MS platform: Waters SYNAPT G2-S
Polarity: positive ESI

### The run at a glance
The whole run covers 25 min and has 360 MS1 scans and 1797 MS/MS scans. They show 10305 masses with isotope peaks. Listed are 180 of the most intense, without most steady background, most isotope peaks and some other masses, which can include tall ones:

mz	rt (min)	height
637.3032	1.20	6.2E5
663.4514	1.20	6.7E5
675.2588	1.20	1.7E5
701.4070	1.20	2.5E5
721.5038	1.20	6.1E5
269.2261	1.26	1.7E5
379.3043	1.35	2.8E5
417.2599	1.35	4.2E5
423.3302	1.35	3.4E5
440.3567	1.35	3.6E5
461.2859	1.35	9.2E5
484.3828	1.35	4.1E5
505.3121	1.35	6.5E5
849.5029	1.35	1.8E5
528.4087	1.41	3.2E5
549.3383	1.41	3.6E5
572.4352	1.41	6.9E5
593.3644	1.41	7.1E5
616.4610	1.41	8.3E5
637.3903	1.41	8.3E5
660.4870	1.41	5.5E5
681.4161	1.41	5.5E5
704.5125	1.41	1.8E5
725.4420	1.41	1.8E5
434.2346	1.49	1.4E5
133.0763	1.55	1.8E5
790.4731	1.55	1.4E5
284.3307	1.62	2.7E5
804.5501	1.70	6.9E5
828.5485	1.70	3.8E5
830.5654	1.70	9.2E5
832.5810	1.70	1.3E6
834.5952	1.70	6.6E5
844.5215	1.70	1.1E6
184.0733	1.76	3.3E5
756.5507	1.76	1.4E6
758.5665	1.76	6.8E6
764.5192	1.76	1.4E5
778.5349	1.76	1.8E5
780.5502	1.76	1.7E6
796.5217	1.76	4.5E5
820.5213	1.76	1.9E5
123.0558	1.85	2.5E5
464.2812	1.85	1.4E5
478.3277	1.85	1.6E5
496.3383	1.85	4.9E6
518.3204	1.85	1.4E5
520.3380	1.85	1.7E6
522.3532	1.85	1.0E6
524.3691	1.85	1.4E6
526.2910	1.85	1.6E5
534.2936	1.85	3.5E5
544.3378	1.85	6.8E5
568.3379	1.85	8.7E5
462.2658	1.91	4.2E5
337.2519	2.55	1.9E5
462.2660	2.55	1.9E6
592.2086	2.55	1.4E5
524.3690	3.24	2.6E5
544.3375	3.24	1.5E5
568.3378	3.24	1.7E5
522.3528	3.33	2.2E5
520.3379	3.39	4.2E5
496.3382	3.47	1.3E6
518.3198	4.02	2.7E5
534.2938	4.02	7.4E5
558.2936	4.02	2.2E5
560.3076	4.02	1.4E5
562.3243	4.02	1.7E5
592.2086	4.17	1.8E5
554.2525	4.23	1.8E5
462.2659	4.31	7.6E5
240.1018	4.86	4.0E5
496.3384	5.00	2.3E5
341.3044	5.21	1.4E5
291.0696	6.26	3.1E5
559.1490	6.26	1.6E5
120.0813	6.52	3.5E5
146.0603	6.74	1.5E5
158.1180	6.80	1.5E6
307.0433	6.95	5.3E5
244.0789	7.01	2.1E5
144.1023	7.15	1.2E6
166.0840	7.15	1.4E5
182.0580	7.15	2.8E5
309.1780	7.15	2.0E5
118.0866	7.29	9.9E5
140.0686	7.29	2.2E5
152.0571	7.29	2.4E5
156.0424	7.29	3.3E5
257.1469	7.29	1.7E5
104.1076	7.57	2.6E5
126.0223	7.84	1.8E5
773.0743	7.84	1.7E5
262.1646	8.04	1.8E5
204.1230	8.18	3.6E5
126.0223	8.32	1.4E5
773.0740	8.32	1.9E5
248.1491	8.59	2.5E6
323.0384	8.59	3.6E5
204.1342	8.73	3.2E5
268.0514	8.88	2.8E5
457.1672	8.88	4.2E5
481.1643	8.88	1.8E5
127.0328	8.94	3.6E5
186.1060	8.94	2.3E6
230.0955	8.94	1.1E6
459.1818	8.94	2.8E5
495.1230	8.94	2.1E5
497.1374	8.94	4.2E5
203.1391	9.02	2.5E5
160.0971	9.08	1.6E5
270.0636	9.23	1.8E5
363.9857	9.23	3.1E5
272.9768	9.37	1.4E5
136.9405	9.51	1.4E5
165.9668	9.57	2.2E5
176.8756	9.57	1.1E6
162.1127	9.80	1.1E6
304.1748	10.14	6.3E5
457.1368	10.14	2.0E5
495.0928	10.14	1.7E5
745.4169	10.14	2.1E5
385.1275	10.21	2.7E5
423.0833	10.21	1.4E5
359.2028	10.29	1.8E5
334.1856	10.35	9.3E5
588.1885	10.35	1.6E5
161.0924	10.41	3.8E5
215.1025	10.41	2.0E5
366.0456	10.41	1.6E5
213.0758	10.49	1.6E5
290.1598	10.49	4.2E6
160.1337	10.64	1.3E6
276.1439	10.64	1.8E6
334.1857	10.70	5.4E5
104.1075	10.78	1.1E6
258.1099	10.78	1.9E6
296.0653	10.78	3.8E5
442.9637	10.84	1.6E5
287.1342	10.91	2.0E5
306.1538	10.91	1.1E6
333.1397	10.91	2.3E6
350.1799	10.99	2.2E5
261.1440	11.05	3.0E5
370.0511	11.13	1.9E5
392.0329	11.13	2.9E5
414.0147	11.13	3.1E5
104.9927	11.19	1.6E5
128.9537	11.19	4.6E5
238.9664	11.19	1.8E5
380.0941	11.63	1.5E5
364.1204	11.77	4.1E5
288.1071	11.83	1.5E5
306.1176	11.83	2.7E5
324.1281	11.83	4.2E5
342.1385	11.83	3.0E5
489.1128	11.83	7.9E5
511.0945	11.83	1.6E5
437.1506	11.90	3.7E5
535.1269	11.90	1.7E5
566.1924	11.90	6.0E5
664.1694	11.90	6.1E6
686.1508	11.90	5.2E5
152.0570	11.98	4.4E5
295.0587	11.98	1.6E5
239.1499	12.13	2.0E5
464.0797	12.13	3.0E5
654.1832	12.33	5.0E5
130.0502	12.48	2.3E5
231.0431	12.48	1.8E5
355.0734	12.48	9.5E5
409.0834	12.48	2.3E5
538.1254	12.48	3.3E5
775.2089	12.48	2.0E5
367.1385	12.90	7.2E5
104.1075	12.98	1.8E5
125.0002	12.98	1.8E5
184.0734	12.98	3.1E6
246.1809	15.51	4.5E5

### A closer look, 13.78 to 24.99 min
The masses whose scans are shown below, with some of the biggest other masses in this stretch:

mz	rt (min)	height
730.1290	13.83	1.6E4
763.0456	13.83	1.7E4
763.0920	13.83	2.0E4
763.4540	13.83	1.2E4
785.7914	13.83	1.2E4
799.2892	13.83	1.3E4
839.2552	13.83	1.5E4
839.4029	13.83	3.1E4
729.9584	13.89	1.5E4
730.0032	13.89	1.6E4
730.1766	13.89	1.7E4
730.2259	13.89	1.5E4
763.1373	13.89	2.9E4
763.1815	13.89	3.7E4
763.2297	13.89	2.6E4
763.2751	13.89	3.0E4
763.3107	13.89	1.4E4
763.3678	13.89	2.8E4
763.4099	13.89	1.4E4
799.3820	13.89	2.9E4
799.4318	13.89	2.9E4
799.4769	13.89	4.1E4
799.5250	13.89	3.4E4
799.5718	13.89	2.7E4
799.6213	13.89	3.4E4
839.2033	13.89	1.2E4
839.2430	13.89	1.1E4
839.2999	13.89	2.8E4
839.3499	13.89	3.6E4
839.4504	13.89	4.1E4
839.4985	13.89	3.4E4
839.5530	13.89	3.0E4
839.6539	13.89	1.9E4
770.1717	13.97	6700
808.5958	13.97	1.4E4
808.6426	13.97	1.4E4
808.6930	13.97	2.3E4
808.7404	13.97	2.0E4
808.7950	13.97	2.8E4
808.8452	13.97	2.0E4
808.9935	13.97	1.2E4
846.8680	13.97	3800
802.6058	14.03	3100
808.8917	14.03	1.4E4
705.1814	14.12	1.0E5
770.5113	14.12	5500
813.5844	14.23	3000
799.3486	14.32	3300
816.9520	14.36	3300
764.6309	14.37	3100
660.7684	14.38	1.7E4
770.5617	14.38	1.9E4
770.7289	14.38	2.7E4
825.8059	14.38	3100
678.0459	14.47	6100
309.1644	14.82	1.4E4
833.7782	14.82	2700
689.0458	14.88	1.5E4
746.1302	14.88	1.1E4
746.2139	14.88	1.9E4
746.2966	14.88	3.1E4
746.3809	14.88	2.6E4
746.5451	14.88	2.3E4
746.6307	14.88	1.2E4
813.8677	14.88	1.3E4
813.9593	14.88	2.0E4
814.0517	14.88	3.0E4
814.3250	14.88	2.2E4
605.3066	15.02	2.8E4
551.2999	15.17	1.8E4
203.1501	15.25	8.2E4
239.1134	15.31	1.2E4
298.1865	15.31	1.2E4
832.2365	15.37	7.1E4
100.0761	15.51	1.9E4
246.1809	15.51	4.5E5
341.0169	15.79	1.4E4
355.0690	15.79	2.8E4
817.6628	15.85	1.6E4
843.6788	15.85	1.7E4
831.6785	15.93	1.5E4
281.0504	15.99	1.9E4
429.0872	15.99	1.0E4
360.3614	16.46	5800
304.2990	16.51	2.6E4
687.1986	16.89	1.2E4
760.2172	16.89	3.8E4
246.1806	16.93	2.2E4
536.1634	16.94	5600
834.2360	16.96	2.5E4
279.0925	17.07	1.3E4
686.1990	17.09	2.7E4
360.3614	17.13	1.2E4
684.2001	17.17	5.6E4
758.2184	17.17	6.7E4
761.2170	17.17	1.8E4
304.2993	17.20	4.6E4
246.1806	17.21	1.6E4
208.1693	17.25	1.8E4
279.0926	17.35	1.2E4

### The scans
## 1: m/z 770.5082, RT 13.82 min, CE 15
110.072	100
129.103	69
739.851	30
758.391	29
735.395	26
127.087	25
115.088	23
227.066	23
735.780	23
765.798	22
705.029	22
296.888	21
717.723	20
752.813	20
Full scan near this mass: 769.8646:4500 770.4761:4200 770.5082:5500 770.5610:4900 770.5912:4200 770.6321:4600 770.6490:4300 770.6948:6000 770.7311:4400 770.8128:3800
Fragments with one fitting formula: 129.103 C6H13N2O+, 127.087 C6H11N2O+. The spectrum may be mixed.

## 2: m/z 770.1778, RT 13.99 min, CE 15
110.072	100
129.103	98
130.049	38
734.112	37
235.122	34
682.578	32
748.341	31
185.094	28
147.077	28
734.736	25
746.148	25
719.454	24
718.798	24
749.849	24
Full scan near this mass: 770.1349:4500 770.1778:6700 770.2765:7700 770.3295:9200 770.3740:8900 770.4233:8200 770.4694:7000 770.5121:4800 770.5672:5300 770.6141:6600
Fragments with one fitting formula: 147.077 C5H11N2O3+, 129.103 C6H13N2O+. The spectrum may be mixed.

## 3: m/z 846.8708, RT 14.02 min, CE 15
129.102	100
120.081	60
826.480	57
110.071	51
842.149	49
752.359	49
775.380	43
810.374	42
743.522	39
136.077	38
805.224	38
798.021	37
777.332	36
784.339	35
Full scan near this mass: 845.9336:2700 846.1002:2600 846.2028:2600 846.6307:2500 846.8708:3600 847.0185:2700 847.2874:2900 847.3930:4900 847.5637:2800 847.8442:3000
Fragments with one fitting formula: 136.077 C8H10NO+, 129.102 C6H13N2O+, 120.081 C8H10N+. The spectrum may be mixed.

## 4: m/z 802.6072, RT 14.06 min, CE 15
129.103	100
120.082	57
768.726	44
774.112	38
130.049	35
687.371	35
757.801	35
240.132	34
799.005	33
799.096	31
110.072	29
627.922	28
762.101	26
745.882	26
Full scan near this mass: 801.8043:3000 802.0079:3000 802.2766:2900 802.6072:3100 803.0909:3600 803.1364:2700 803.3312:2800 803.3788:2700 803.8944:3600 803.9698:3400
Fragments with one fitting formula: 129.103 C6H13N2O+. The spectrum may be mixed.

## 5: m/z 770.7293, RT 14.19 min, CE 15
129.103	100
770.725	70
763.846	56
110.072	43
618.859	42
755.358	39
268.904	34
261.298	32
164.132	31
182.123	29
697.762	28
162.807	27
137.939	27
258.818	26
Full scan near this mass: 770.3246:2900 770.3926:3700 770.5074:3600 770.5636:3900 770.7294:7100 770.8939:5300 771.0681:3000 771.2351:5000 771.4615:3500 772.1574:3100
Fragments with one fitting formula: 129.103 C6H13N2O+. The spectrum may be mixed.

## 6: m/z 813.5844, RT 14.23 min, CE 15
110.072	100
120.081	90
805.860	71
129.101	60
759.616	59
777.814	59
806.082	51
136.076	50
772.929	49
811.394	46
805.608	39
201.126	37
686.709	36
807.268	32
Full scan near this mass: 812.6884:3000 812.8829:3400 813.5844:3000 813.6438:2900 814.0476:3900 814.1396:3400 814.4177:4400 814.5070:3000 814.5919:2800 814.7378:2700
Fragments with one fitting formula: 136.076 C8H10NO+, 120.081 C8H10N+. The spectrum may be mixed.

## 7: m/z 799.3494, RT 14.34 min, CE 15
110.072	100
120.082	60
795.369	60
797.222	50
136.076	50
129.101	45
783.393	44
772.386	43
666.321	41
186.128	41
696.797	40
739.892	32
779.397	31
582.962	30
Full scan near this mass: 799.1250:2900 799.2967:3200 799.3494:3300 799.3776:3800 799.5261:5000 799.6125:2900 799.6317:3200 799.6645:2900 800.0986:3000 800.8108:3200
Fragments with one fitting formula: 136.076 C8H10NO+, 110.072 C5H8N3+. The spectrum may be mixed.

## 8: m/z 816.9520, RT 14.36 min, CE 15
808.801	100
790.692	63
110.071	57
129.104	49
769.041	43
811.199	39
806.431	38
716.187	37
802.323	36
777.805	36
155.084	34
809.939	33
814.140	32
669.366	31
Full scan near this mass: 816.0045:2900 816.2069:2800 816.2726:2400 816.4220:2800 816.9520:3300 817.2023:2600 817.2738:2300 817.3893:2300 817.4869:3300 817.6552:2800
Fragments with one fitting formula: 110.071 C5H8N3+. The spectrum may be mixed.

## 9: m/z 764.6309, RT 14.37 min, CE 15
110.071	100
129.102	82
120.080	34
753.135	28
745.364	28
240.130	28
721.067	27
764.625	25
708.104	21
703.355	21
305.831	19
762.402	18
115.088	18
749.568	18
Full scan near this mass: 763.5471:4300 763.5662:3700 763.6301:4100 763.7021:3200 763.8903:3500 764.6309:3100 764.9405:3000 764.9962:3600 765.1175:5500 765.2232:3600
Fragments with one fitting formula: 120.080 C8H10N+, 110.071 C5H8N3+. The spectrum may be mixed.

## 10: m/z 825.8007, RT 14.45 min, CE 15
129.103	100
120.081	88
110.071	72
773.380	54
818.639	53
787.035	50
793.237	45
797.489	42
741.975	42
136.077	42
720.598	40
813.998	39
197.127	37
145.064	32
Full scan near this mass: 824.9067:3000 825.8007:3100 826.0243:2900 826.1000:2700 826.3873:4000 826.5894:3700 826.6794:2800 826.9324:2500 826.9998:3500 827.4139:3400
Fragments with one fitting formula: 129.103 C6H13N2O+, 120.081 C8H10N+. The spectrum may be mixed.

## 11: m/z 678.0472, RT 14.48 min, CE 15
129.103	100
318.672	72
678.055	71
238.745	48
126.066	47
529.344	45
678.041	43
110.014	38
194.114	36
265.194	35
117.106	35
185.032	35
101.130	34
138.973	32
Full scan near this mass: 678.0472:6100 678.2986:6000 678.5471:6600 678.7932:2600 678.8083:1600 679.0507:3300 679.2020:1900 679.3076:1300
Fragments with one fitting formula: 129.103 C6H13N2O+, 126.066 C5H8N3O+. The spectrum may be mixed.

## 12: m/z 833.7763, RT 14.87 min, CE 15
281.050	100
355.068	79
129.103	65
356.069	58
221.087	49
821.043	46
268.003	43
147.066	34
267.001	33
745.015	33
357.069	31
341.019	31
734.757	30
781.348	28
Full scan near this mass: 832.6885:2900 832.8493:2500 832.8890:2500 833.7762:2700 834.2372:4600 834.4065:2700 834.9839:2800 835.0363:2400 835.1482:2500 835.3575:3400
Fragments with one fitting formula: 147.066 C6H11O4+, 129.103 C6H13N2O+. The spectrum may be mixed.

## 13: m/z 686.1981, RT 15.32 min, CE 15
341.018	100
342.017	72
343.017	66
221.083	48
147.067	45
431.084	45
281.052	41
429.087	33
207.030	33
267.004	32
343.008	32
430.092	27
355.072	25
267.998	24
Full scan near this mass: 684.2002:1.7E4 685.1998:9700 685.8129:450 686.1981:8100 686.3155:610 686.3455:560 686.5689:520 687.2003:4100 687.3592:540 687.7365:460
Fragments with one fitting formula: 147.067 C7H7N4+. The spectrum may be mixed.

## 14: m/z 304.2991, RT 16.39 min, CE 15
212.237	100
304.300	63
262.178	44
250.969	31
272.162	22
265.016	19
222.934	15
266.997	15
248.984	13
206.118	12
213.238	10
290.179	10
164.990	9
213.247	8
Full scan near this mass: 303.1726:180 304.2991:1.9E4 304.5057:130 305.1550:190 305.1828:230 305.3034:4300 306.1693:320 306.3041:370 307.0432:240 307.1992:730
[M]+ of C21H38N; a weak lead is Benzododecinium, CCCCCCCCCCCC[N+](C)(C)Cc1ccccc1 or something close to it. Much of the strong signal is not assigned to this ion.

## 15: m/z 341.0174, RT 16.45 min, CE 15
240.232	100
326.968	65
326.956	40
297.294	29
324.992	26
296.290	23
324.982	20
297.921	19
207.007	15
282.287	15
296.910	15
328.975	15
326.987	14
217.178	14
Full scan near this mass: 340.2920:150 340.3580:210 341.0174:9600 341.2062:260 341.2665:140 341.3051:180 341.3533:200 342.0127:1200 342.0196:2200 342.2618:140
No confident match or formula.

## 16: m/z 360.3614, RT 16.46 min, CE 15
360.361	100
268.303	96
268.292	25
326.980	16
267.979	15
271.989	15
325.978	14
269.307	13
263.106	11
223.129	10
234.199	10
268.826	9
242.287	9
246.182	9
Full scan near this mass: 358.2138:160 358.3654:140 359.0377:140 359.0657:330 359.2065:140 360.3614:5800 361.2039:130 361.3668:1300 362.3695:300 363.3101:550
Composition C25H46N+; not identified further. Much of the strong signal is not assigned to this ion.

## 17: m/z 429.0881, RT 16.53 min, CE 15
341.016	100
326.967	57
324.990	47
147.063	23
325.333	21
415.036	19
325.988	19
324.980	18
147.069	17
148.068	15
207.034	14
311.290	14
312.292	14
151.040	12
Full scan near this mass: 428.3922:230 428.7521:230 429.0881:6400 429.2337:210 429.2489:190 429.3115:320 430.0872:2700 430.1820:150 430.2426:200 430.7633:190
Unassigned.

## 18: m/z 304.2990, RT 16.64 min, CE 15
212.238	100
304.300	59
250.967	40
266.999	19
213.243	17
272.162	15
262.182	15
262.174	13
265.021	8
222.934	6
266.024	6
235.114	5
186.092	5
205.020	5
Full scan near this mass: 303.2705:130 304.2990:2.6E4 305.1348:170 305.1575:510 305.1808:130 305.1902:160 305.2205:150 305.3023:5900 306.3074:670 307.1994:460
[M]+ of C21H38N; a weak lead is Benzododecinium, CCCCCCCCCCCC[N+](C)(C)Cc1ccccc1 or something close to it.

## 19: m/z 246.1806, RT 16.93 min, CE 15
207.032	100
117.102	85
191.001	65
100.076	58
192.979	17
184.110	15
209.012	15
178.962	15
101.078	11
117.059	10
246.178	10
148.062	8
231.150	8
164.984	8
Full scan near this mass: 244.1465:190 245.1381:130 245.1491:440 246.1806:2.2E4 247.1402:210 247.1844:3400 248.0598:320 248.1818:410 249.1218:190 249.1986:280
Fragments with one fitting formula: 117.102 C5H13N2O+, 100.076 C5H10NO+.

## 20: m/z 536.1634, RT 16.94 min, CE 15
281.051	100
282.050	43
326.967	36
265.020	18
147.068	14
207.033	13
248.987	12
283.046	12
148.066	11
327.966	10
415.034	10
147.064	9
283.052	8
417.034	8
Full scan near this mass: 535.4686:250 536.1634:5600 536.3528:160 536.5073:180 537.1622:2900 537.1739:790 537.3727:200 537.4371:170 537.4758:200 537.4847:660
Reads as siloxane background ion. (p = 0.95)

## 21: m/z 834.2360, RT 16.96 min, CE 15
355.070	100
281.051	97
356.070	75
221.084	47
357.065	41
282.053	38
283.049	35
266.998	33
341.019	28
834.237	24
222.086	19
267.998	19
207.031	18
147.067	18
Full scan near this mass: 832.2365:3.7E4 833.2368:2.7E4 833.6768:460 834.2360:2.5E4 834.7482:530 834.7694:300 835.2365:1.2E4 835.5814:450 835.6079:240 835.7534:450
Fragments with one fitting formula: 147.067 C7H7N4+.

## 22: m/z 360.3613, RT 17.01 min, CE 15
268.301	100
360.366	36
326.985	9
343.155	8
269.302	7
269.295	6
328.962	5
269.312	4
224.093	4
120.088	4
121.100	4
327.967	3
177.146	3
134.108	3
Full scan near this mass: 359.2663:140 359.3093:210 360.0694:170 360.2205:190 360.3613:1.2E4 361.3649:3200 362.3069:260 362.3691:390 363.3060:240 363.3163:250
[M]+ of C25H46N; a weak lead is Cetalkonium, CCCCCCCCCCCCCCCC[N+](C)(C)Cc1ccccc1 or something close to it. (p = 0.56).
Assigned peaks:
- 268.301 C18H38N+ (loss of C7H8)
- 360.366 precursor

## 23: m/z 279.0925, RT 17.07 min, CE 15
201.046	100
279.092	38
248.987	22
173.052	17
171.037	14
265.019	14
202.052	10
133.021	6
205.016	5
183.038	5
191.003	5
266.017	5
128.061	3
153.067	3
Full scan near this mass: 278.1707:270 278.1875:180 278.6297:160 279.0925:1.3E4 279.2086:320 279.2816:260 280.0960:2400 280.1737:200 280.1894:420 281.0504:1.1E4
Likely formula C18H15OP ([M+H]+, ion C18H16OP+). (p = 0.93). Class: Benzene and substituted derivatives. This scan alone may not settle the call.
Assigned peaks:
- 201.046 C12H10OP+ (loss of C6H6)
- 279.092 precursor
Structure candidates for C18H15OP [M+H]+, most likely first:
- Triphenylphosphine oxide, O=P(c1ccccc1)(c1ccccc1)c1ccccc1, p=0.10
- none of these, p=0.90

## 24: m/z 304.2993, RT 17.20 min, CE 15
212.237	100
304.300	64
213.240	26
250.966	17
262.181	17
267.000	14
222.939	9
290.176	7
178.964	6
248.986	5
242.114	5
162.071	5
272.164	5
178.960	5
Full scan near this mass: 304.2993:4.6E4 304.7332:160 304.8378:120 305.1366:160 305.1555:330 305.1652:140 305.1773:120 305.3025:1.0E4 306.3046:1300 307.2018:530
[M]+ of C21H38N; a weak lead is Benzododecinium, CCCCCCCCCCCC[N+](C)(C)Cc1ccccc1 or something close to it. (p = 0.56).
Assigned peaks:
- 212.237 C14H30N+ (loss of C7H8)
- 304.300 precursor

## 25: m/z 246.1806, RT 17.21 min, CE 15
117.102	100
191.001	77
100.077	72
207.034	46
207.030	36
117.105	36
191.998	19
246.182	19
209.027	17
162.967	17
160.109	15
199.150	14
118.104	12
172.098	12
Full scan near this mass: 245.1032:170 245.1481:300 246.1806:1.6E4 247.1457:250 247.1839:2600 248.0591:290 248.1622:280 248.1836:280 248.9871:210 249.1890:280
Ion formula probably C11H24N3O3+. This spectrum alone may not be enough to confirm it. Much of the strong signal is not assigned to this ion.

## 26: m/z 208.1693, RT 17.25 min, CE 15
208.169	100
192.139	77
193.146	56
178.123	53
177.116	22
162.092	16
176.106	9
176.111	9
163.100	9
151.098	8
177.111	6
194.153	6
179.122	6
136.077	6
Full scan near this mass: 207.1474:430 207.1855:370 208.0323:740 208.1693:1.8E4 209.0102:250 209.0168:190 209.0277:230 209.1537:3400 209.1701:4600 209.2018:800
Ion formula probably C13H22NO+. (p = 0.57).
Assigned peaks:
- 178.123 C11H16NO+ (loss of C2H6)
- 192.139 C12H18NO+ (loss of CH4)
- 193.146 C12H19NO+•
- 208.169 precursor
Structure candidates for C13H21NO [M+H]+, most likely first:
- CC(C)(C)c1ccc(O)c(C(C)(C)C)n1 (in silico), p=0.13
- none of these, p=0.87

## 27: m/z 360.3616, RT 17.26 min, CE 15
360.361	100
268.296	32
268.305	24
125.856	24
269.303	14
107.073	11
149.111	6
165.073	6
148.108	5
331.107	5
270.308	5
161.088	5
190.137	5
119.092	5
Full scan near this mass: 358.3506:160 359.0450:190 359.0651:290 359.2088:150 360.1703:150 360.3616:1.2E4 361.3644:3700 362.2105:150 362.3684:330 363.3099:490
Composition C25H46N+; not identified further. This scan alone may not settle the call.

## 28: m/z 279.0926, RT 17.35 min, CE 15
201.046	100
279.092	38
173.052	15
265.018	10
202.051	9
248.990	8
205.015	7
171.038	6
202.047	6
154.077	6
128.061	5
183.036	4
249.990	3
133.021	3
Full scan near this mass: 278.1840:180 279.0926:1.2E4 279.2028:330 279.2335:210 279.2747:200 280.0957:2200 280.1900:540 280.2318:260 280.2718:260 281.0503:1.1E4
[M+H]+ of C18H15OP; best candidate, uncertain: Triphenylphosphine oxide, O=P(c1ccccc1)(c1ccccc1)c1ccccc1. (p = 0.54). Class: Benzene and substituted derivatives. This scan alone may not settle the call.
Assigned peaks:
- 201.046 C12H10OP+ (loss of C6H6)
- 279.092 precursor
Structure candidates for C18H15OP [M+H]+, most likely first:
- Triphenylphosphine oxide, O=P(c1ccccc1)(c1ccccc1)c1ccccc1, p=0.54
- none of these, p=0.46

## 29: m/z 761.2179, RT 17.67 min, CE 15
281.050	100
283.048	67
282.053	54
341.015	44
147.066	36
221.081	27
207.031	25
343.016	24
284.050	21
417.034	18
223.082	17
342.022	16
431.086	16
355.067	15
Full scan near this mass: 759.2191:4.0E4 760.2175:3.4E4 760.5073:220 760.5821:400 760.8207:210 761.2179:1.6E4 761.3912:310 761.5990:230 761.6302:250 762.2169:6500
Fragments with one fitting formula: 147.066 C6H11O4+.

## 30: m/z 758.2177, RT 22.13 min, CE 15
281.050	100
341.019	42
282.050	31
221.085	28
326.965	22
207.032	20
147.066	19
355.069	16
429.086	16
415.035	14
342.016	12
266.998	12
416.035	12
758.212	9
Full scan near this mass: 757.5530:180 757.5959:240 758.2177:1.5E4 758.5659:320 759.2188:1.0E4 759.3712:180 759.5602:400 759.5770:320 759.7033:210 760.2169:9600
Fragments with one fitting formula: 147.066 C6H11O4+.

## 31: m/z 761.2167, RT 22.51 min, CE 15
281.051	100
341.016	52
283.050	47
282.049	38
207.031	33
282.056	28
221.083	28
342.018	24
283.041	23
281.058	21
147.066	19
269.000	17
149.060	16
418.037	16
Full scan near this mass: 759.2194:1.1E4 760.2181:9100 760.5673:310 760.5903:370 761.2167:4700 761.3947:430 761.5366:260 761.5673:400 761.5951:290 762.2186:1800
Reads as siloxane background ion. This scan alone may not settle the call. (p = 0.93) The spectrum may be mixed.

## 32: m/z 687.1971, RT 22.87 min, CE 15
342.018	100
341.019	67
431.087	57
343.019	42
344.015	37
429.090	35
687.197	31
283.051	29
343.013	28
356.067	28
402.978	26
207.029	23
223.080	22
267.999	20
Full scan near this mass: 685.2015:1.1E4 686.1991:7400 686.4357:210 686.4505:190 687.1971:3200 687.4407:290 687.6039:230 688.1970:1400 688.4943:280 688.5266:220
Tentative formulas, best first: C27H35N4O17+, score 0.09.

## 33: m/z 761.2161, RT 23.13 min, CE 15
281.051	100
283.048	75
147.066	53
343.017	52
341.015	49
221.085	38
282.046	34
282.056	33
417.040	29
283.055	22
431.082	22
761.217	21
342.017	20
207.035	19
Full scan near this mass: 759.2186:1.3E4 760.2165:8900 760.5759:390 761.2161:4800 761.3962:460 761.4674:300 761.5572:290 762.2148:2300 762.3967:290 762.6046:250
Reads as siloxane background ion. (p = 0.95) The spectrum may be mixed.

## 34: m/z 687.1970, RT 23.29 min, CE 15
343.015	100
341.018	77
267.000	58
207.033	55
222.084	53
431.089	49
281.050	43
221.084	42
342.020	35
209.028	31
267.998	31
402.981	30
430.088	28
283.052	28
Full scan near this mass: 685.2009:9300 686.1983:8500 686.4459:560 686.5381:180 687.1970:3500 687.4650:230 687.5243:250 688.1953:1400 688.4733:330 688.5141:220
Reads as siloxane background ion. This scan alone may not settle the call. (p = 0.93)

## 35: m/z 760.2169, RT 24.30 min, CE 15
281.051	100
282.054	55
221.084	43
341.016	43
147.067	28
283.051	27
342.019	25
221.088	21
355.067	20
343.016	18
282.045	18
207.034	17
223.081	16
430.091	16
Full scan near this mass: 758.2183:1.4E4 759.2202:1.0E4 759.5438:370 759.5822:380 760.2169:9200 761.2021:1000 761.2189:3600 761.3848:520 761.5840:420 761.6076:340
Fragments with one fitting formula: 147.067 C7H7N4+.

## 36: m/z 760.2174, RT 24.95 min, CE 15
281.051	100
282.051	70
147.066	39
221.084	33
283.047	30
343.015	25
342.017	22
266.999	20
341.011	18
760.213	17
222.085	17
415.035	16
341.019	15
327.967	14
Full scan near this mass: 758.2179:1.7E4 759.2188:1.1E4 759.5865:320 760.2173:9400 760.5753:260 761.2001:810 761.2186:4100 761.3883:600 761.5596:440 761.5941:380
Reads as siloxane background ion. (p = 0.95)

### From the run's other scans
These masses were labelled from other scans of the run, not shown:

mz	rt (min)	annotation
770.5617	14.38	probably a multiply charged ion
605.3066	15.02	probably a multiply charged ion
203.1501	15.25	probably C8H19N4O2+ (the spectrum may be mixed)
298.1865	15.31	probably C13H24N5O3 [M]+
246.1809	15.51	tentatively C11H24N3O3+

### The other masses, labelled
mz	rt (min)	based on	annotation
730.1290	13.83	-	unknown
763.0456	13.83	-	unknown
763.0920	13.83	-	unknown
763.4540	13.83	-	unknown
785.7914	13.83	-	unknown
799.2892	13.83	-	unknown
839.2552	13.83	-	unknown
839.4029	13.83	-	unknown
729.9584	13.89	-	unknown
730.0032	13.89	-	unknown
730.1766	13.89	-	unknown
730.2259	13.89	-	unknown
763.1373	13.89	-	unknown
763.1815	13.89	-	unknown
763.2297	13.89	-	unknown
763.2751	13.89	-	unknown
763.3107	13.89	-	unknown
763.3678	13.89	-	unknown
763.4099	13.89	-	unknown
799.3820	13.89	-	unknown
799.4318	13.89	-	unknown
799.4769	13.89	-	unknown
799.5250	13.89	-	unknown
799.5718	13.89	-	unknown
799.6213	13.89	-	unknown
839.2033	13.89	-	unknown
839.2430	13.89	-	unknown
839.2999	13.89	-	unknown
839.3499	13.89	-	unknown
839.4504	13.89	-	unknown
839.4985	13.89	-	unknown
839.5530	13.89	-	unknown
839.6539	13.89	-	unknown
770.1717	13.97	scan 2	unknown
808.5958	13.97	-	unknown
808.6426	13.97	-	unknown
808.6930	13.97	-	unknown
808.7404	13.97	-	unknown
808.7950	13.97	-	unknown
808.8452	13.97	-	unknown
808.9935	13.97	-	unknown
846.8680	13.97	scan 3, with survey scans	probably an isotope peak of 846.3655
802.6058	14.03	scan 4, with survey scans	probably an isotope peak of 802.2742
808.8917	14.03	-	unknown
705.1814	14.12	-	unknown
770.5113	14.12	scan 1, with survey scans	probably an isotope peak of 770.1717
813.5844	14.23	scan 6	unknown
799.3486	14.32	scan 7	unknown
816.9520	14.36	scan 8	unknown
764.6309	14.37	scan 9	unknown
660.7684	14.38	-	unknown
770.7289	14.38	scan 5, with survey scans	probably an isotope peak of 770.3931
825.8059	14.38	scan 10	unknown
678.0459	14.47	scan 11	unknown
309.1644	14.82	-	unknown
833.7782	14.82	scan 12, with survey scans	probably an isotope peak of 832.7778
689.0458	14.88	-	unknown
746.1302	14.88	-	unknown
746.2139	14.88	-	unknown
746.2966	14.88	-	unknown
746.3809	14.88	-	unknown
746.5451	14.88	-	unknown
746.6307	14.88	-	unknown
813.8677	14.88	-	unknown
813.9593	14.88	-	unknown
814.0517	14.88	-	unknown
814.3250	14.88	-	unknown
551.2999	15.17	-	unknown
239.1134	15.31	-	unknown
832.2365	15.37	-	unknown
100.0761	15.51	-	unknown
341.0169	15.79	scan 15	unknown
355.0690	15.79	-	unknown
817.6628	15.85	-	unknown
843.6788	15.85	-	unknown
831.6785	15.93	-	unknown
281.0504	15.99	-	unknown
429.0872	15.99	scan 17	unknown
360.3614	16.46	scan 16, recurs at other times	probably C25H46N+ (the spectrum may be mixed) (perhaps background, or a peak's tail)
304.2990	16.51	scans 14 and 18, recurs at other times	tentatively Benzododecinium or an isomer, C21H38N [M]+ (the spectrum may be mixed), usually a lab contaminant (perhaps background, or a peak's tail)
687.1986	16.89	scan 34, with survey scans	probably an isotope peak of 684.2001
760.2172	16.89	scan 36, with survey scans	probably an isotope peak of 758.2184
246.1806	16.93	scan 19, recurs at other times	unknown (perhaps background, or a peak's tail)
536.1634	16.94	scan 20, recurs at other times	probably a siloxane background ion (perhaps background, or a peak's tail)
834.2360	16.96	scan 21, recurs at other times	unknown (perhaps background, or a peak's tail)
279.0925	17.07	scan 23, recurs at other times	probably C18H15OP [M+H]+ (perhaps background, or a peak's tail)
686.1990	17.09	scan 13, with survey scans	probably an isotope peak of 684.2001
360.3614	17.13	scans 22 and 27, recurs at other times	tentatively Cetalkonium or an isomer, C25H46N [M]+, usually a lab contaminant (perhaps background, or a peak's tail)
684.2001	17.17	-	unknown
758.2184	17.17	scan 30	unknown
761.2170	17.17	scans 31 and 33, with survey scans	probably an isotope peak of 758.2184
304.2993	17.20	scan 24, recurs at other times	tentatively Benzododecinium or an isomer, C21H38N [M]+, usually a lab contaminant (perhaps background, or a peak's tail)
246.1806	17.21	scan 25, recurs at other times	tentatively C11H24N3O3+ (the spectrum may be mixed) (perhaps background, or a peak's tail)
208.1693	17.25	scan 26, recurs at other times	tentatively C13H22NO+ (perhaps background, or a peak's tail)
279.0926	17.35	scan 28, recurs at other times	tentatively Triphenylphosphine oxide, C18H15OP [M+H]+, usually a lab contaminant (perhaps background, or a peak's tail)